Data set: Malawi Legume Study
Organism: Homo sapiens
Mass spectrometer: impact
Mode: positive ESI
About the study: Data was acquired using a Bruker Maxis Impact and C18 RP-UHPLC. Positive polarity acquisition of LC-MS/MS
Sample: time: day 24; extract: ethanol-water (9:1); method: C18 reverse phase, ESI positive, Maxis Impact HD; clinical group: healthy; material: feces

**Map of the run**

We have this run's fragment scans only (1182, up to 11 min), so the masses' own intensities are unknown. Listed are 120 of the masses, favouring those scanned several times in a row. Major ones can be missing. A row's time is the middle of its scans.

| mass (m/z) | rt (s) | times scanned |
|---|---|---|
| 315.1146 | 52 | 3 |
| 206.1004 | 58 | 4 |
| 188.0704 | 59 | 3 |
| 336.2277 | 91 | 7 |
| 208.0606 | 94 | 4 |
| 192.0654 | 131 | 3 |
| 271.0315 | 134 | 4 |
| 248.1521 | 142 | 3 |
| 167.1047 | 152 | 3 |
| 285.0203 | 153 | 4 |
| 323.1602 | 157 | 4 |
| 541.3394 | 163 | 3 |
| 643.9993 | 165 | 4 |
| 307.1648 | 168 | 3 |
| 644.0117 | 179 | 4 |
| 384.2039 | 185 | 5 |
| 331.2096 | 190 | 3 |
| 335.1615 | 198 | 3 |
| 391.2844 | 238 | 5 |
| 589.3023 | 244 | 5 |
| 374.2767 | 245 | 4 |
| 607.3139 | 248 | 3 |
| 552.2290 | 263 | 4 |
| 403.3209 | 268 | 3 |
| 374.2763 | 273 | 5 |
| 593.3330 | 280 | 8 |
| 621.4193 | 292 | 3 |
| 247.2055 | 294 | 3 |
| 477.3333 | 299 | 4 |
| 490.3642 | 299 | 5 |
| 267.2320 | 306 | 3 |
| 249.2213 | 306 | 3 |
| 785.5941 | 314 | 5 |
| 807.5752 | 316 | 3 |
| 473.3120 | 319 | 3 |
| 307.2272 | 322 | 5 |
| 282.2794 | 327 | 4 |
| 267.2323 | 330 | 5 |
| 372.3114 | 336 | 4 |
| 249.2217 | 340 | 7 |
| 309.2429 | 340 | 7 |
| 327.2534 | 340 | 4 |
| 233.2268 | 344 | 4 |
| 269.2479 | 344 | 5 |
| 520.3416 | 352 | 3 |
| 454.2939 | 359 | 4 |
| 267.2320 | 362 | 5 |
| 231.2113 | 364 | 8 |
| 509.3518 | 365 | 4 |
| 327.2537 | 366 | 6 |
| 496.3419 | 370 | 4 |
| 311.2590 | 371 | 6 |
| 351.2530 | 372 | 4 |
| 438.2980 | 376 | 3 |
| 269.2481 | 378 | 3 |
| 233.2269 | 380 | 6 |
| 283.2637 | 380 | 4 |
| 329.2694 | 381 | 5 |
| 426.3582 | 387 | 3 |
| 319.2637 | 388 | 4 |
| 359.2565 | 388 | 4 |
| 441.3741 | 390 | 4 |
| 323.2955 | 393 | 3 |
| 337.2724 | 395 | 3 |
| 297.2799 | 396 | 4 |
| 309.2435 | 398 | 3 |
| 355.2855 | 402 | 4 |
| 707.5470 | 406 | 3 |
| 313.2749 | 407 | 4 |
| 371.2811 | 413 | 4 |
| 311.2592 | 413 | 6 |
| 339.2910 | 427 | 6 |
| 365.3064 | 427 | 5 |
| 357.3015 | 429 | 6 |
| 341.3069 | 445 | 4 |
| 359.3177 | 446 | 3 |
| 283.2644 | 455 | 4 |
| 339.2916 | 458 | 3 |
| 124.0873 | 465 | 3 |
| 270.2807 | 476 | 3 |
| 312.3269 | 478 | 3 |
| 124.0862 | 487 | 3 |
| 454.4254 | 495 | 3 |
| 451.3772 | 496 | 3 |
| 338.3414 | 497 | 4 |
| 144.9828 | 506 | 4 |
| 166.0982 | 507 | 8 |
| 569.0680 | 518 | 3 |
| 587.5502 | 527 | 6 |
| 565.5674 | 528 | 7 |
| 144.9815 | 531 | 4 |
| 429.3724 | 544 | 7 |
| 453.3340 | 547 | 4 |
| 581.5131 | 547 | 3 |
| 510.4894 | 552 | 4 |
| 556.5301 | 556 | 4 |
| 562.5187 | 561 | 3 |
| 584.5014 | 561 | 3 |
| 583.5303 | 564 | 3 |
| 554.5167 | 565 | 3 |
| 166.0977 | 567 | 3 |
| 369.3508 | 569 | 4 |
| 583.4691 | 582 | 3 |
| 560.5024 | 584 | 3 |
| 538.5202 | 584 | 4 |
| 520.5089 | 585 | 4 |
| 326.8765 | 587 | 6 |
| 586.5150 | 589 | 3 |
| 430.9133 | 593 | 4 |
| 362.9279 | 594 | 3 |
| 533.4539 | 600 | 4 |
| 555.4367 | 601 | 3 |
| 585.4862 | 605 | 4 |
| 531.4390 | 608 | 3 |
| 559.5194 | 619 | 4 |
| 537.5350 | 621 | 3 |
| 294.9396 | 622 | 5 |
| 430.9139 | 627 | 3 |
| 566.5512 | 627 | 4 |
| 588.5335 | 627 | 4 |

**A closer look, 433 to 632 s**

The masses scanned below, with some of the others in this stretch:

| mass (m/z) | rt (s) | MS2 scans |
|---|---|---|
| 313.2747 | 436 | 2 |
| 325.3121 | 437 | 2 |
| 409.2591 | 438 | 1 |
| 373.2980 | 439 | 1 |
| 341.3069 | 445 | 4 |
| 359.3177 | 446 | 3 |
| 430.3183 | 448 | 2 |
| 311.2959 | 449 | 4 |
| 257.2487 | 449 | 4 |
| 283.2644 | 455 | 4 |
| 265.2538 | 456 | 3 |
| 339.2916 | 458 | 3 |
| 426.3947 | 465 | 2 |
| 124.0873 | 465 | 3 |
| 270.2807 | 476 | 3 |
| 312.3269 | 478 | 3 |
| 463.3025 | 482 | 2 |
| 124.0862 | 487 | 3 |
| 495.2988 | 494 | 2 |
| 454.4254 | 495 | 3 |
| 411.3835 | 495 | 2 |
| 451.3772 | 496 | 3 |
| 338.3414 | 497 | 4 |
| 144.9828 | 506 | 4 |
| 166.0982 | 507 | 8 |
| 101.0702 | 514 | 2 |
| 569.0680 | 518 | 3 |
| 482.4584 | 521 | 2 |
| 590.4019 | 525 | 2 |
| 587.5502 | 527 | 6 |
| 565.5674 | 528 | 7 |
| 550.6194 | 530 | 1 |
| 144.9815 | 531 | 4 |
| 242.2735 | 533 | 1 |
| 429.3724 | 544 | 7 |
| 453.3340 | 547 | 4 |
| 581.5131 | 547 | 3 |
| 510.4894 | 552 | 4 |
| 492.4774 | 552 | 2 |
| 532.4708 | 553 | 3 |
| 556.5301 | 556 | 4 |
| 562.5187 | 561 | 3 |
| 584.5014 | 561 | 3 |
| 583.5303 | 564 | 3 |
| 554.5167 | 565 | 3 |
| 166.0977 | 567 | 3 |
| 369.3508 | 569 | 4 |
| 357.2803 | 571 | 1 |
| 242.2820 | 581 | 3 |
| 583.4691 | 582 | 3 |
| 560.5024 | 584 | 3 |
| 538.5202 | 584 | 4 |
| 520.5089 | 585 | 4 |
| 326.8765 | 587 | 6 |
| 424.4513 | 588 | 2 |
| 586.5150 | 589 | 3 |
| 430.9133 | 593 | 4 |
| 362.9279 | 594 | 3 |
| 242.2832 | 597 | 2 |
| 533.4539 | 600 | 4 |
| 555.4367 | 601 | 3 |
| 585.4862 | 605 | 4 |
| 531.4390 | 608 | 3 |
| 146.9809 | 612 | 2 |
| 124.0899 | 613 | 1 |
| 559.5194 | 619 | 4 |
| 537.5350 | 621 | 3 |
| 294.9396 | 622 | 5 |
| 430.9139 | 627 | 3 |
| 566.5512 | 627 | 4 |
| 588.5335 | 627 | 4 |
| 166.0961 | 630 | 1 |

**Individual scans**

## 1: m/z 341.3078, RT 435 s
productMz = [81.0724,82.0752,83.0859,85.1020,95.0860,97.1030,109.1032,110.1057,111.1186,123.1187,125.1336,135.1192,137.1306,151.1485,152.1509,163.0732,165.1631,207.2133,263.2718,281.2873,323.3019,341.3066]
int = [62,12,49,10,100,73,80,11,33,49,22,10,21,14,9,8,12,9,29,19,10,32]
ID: Losses from the precursor: C2H4O2 to 281.2873. Best ion formula, uncertain: C21H41O3+. This scan alone may not settle the call. Much of the strong signal is not assigned to this ion.

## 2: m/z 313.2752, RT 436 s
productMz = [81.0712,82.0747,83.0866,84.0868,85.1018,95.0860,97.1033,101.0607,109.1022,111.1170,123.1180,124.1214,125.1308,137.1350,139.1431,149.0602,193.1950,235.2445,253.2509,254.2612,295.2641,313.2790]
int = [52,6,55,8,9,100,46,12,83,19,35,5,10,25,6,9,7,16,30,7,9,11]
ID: The ion is C19H37O3+. Estimated probability 1.00.

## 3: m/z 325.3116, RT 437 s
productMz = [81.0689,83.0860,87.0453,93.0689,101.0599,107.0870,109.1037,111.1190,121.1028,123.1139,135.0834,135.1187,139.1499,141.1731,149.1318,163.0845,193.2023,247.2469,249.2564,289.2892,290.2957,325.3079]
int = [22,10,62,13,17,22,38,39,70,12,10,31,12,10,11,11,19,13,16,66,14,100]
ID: Losses from the precursor: 2 H2O to 289.2892. Tentative formulas, best first: C21H41O2+ 0.87. If right, neutral C21H40O2, [M+H]+. If C21H41O2+: fragment formulas: 289.2892 C21H37+, 139.1499 C10H19+, 121.1028 C9H13+, 107.0870 C8H11+, 101.0599 C5H9O2+, 87.0453 C4H7O2+.

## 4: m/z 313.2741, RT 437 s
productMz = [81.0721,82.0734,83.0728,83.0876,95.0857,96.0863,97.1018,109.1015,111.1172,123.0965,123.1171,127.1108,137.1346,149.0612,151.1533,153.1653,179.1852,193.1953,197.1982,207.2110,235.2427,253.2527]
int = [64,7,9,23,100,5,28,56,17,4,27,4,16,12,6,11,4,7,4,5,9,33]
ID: Peaks explained: 253.2527 C17H33O+, 123.1171 C9H15+, 111.1172 C8H15+, 109.1015 C8H13+, 97.1018 C7H13+, 95.0857 C7H11+. The ion is C19H37O3+. Estimated probability 1.00.

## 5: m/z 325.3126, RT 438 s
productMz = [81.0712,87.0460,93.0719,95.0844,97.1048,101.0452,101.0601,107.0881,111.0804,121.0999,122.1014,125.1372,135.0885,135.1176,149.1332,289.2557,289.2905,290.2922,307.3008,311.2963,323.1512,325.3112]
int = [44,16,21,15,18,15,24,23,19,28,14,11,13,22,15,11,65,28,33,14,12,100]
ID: Losses from the precursor: 2 H2O to 289.2905. Best ion formula, uncertain: C21H41O2+. This scan alone may not settle the call.

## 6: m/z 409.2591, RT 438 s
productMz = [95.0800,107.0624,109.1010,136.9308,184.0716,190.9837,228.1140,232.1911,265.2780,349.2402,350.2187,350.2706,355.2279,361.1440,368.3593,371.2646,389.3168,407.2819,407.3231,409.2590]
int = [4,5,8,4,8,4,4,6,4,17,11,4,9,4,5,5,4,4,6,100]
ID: Losses from the precursor: 3 H2O to 355.2279, C2H4O2 to 349.2402.

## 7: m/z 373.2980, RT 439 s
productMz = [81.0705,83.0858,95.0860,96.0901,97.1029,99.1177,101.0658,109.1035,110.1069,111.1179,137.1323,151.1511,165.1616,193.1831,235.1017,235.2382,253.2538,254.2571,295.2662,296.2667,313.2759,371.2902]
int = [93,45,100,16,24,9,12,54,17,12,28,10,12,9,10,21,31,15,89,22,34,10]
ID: Losses from the precursor: C2H4O2 to 313.2759. Best ion formula, uncertain: C21H41O5+. Estimated probability 0.53.

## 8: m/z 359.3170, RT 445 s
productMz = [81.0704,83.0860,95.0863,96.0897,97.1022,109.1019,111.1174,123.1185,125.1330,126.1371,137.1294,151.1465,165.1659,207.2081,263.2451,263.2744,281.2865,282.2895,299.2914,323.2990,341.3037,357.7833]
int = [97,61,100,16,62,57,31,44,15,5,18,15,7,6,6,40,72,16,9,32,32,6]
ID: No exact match. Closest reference: 2,4-dihydroxyheptadecyl acetate, CCCCCCCCCCCCCC(O)CC(O)COC(C)=O ([M+H]+ 331.2843), shifted by +28.0313 (+C2H4). So [M+H]+ of C21H42O4. Treat the relationship as a lead only.

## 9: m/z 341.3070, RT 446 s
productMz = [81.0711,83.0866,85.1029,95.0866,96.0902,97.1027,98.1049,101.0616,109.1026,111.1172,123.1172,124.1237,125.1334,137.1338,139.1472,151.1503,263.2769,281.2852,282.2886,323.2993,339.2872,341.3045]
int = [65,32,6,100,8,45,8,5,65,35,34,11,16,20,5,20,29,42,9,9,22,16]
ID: Appears at about the same time as scan 8, and the two masses fit one molecule, C21H42O4, as [M+H]+ there and [M+H-H2O]+ here. So this ion is probably C21H41O3+.

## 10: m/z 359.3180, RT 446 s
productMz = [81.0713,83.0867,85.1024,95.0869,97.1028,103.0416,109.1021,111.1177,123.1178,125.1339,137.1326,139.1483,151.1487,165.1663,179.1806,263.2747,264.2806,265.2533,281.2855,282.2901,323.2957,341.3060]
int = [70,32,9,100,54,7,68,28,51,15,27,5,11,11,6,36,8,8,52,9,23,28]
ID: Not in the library, but it fragments like 2,4-dihydroxyheptadecyl acetate (CCCCCCCCCCCCCC(O)CC(O)COC(C)=O) offset by +28.0313 = +C2H4. So [M+H]+ of C21H42O4. Suggests C2H4 more (chain two carbons longer, or two methyls). Treat the relationship as a lead only.

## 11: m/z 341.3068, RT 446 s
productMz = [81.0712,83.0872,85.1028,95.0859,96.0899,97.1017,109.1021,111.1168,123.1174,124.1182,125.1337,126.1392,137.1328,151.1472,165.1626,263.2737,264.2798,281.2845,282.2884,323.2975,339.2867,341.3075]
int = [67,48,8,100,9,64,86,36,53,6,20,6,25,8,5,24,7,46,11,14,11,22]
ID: Appears at about the same time as scan 8, and together they fit one molecule, C21H42O4, as [M+H]+ there and [M+H-H2O]+ here. The ion is then C21H41O3+.

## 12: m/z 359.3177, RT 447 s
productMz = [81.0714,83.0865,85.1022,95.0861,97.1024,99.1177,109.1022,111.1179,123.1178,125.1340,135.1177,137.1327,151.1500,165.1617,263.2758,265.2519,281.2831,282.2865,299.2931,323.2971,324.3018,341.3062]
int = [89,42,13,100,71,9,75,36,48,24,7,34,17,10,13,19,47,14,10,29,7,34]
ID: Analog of 2,4-dihydroxyheptadecyl acetate (CCCCCCCCCCCCCC(O)CC(O)COC(C)=O); mass difference +28.0313, +C2H4. Likely C21H42O4, observed as [M+H]+. The link is tentative.

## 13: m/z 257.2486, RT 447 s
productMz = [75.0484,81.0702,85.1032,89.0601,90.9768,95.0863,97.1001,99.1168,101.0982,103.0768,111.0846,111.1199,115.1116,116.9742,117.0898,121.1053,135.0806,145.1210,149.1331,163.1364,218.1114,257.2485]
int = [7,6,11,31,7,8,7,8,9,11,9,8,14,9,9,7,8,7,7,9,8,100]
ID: The ion is C16H33O2+.

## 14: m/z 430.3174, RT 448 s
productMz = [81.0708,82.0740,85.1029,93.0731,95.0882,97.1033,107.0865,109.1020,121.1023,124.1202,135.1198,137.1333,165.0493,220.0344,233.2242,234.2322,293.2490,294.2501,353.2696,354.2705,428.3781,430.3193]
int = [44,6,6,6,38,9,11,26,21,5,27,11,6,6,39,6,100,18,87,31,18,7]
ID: Best ion formula, uncertain: C23H44NO6+. Another ion of the same compound would help confirm this. Estimated probability 0.67.

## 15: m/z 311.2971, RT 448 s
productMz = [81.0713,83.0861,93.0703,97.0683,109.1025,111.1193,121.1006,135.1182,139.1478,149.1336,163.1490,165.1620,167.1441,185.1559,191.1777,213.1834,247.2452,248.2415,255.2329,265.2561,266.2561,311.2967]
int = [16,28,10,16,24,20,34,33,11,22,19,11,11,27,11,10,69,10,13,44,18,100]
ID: Losses from the precursor: C2H6O to 265.2561. The ion is C20H39O2+. This scan alone may not settle the call.

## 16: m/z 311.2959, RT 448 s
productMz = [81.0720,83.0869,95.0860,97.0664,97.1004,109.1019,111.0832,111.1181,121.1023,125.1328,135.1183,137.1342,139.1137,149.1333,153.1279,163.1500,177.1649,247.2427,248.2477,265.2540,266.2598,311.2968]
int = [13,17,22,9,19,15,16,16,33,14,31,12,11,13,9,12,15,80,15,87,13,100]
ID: Ion C20H39O2+, likely [M+H]+ of C20H38O2; structure open. Estimated probability 0.97. Class: Fatty Acyls.

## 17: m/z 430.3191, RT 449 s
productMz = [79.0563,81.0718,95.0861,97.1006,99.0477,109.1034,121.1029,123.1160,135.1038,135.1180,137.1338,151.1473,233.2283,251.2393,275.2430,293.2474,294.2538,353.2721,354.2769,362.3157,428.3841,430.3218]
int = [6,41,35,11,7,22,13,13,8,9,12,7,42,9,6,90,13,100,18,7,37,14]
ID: Low-mass fragments fit 137.1338 C10H17+, 135.1180 C10H15+, 97.1006 C7H13+, 95.0861 C7H11+.

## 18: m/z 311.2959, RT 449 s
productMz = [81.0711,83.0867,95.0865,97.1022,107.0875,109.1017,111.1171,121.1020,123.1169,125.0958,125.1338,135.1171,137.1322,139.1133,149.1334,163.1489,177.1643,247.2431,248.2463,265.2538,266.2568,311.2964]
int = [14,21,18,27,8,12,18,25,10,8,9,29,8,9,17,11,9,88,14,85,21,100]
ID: The precursor loses C2H6O (ethanol) to 265.2538. FA 18:1 ethyl ester, C20H38O2, [M+H]+ (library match). Double-bond position and branching are not determined.

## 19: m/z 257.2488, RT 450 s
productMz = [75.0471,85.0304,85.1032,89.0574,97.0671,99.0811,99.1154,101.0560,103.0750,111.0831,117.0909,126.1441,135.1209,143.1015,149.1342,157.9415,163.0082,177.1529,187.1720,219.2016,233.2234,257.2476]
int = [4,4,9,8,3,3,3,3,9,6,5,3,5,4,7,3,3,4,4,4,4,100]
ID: Fragment formulas: 117.0909 C6H13O2+, 103.0750 C5H11O2+, 99.0811 C6H11O+. The ion is C16H33O2+.

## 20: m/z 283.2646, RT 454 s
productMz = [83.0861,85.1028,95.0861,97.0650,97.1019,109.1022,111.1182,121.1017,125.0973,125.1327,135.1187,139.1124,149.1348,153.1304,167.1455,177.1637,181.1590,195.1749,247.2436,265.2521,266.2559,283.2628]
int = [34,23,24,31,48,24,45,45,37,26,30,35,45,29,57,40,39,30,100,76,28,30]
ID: The ion is C18H35O2+. Estimated probability 1.00.

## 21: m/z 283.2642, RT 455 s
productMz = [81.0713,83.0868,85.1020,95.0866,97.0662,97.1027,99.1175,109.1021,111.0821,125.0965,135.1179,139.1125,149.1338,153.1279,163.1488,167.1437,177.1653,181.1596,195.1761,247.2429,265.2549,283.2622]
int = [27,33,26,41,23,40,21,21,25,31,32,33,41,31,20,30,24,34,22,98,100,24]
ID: The ion is C18H35O2+. Estimated probability 1.00.

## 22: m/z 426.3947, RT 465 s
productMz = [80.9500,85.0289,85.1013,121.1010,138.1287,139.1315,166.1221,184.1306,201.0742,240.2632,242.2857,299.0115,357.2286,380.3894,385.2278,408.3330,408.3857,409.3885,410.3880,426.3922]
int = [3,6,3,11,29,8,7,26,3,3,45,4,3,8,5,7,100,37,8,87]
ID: Ion C26H52NO3+, likely [M+H]+ of C26H51NO3; structure open. Estimated probability 0.92. Class: Fatty Acyls.
Candidates for C26H51NO3 [M+H]+, with the chance of each: CCCCCCCCCCCCCCCCNC(=O)CCCCCCCCC(=O)O (in silico), p=0.16; other, p=0.84

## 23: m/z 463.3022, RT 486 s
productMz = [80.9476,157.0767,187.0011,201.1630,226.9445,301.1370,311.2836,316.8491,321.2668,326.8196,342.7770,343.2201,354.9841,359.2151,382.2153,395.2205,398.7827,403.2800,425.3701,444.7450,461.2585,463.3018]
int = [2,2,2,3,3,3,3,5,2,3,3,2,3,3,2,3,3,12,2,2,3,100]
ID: Losses from the precursor: C2H4O2 to 403.2800.

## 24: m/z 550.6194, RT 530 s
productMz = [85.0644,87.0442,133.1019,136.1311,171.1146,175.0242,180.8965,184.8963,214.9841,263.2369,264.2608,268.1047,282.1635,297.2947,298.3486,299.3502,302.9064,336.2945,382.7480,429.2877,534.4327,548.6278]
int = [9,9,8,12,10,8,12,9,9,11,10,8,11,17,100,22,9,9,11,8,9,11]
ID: Low-mass fragments fit 133.1019 C10H13+, 87.0442 C4H7O2+.

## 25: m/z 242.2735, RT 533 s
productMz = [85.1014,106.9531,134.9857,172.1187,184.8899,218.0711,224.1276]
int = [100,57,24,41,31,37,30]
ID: No confident match or formula.

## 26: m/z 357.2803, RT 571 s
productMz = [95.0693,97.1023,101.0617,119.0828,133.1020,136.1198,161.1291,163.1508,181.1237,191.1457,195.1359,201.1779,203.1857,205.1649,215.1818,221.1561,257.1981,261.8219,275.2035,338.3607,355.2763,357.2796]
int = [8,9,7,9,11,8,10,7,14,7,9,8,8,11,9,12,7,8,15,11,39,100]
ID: Best ion formula, uncertain: C24H37O2+. This scan alone may not settle the call.

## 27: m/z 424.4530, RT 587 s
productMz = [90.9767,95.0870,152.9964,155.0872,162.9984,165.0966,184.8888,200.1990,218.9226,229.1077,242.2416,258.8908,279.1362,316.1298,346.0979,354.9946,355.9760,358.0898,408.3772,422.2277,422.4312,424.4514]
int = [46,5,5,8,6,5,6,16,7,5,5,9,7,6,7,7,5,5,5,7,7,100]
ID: Low-mass fragments fit 155.0872 C12H11+, 95.0870 C7H11+.

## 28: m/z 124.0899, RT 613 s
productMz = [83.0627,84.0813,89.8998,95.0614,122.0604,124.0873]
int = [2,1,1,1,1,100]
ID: Low-mass fragments fit 95.0614 C5H7N2+.

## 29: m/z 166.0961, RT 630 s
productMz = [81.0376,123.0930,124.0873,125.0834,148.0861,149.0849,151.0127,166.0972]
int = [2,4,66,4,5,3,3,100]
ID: Ion C8H12N3O+, likely [M+H]+ of C8H11N3O; structure open. Estimated probability 0.87.
Candidates for C8H11N3O [M+H]+, with the chance of each: CC(=O)Nc1ccc(C)c(N)n1 (in silico), p=0.08; CC(=O)Nc1cc(C)cc(N)n1 (in silico), p=0.04; CC(=O)Nc1nc(N)ccc1C (in silico), p=0.03; other, p=0.85

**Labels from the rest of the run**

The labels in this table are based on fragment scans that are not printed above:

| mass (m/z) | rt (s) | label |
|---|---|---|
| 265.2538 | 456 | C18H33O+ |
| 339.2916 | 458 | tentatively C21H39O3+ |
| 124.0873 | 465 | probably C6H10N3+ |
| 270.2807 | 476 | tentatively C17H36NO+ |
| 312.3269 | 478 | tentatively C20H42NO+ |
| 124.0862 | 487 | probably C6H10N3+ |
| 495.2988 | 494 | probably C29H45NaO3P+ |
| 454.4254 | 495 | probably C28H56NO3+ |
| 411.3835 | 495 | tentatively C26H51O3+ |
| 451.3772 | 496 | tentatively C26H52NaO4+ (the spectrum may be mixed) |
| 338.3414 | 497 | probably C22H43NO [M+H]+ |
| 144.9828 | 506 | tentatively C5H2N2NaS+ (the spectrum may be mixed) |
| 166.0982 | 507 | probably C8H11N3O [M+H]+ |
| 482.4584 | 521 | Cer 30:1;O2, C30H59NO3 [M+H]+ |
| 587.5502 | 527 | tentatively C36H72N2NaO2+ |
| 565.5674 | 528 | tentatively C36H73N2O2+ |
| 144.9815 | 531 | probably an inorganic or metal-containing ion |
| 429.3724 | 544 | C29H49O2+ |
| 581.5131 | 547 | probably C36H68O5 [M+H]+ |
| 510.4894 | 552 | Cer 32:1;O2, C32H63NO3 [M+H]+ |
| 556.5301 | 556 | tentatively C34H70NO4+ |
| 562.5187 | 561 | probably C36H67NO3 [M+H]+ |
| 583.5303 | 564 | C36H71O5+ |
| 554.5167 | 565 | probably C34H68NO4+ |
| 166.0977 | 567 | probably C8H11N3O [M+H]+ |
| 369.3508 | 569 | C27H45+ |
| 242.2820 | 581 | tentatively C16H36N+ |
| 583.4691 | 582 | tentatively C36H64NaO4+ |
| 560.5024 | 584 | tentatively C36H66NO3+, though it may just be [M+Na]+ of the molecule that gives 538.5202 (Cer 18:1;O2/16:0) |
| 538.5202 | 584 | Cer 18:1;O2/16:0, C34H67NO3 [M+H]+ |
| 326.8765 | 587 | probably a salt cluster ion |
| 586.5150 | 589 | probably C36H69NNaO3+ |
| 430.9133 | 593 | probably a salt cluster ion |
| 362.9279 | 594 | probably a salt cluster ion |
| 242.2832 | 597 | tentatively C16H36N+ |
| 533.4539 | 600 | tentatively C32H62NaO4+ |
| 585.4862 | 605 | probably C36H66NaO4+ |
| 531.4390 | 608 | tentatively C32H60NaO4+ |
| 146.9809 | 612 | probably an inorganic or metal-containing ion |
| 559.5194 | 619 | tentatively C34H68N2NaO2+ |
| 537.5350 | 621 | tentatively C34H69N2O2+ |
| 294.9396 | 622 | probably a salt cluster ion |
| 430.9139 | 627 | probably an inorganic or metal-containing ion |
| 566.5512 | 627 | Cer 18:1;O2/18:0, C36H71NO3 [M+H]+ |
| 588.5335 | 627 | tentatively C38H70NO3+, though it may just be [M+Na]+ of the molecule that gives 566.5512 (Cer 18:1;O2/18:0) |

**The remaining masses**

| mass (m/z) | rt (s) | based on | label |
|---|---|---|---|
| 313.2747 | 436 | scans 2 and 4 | C19H37O3+ |
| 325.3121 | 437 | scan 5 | tentatively C21H41O2+ |
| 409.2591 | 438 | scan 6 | unknown |
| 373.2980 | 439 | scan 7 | tentatively C21H41O5+ |
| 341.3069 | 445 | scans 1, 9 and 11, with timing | probably [M+H-H2O]+ of the molecule that gives 359.3177 (C21H42O4) |
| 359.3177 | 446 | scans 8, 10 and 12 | probably C21H42O4 [M+H]+ |
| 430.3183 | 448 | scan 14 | tentatively C23H44NO6+ |
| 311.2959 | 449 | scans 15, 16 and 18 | putatively FA 18:1 ethyl ester, C20H38O2 [M+H]+ |
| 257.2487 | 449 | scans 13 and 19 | probably C16H33O2+ |
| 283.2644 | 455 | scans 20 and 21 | C18H35O2+ |
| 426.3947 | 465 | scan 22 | probably C26H51NO3 [M+H]+ |
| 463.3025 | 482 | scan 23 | unknown |
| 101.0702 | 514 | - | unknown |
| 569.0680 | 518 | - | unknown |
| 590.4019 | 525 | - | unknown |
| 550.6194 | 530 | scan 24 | unknown |
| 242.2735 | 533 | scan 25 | unknown |
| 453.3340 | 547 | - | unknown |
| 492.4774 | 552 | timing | probably [M+H-H2O]+ of the molecule that gives 510.4894 (Cer 32:1;O2) |
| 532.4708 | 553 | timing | probably [M+Na]+ of the molecule that gives 510.4894 (Cer 32:1;O2) |
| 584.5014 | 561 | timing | probably [M+Na]+ of the molecule that gives 562.5187 (C36H67NO3) |
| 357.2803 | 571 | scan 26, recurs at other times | tentatively C24H37O2+ (perhaps background, or a peak's tail) |
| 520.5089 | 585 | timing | probably [M+H-H2O]+ of the molecule that gives 538.5202 (Cer 18:1;O2/16:0) |
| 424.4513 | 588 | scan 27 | unknown |
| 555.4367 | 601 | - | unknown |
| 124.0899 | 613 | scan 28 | unknown |
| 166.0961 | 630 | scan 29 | probably C8H11N3O [M+H]+ |

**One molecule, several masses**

- At 446 s, 2 masses probably come from one molecule, C21H42O4: 359.3177 [M+H]+ and 341.3069 [M+H-H2O]+.
- At 552 s, 3 masses probably come from one molecule, Cer 32:1;O2 (C32H63NO3): 510.4894 [M+H]+, 532.4708 [M+Na]+ and 492.4774 [M+H-H2O]+.
- At 561 s, 2 masses probably come from one molecule, C36H67NO3: 562.5187 [M+H]+ and 584.5014 [M+Na]+.
- At 584 s, 2 masses probably come from one molecule, Cer 18:1;O2/16:0 (C34H67NO3): 538.5202 [M+H]+ and 520.5089 [M+H-H2O]+.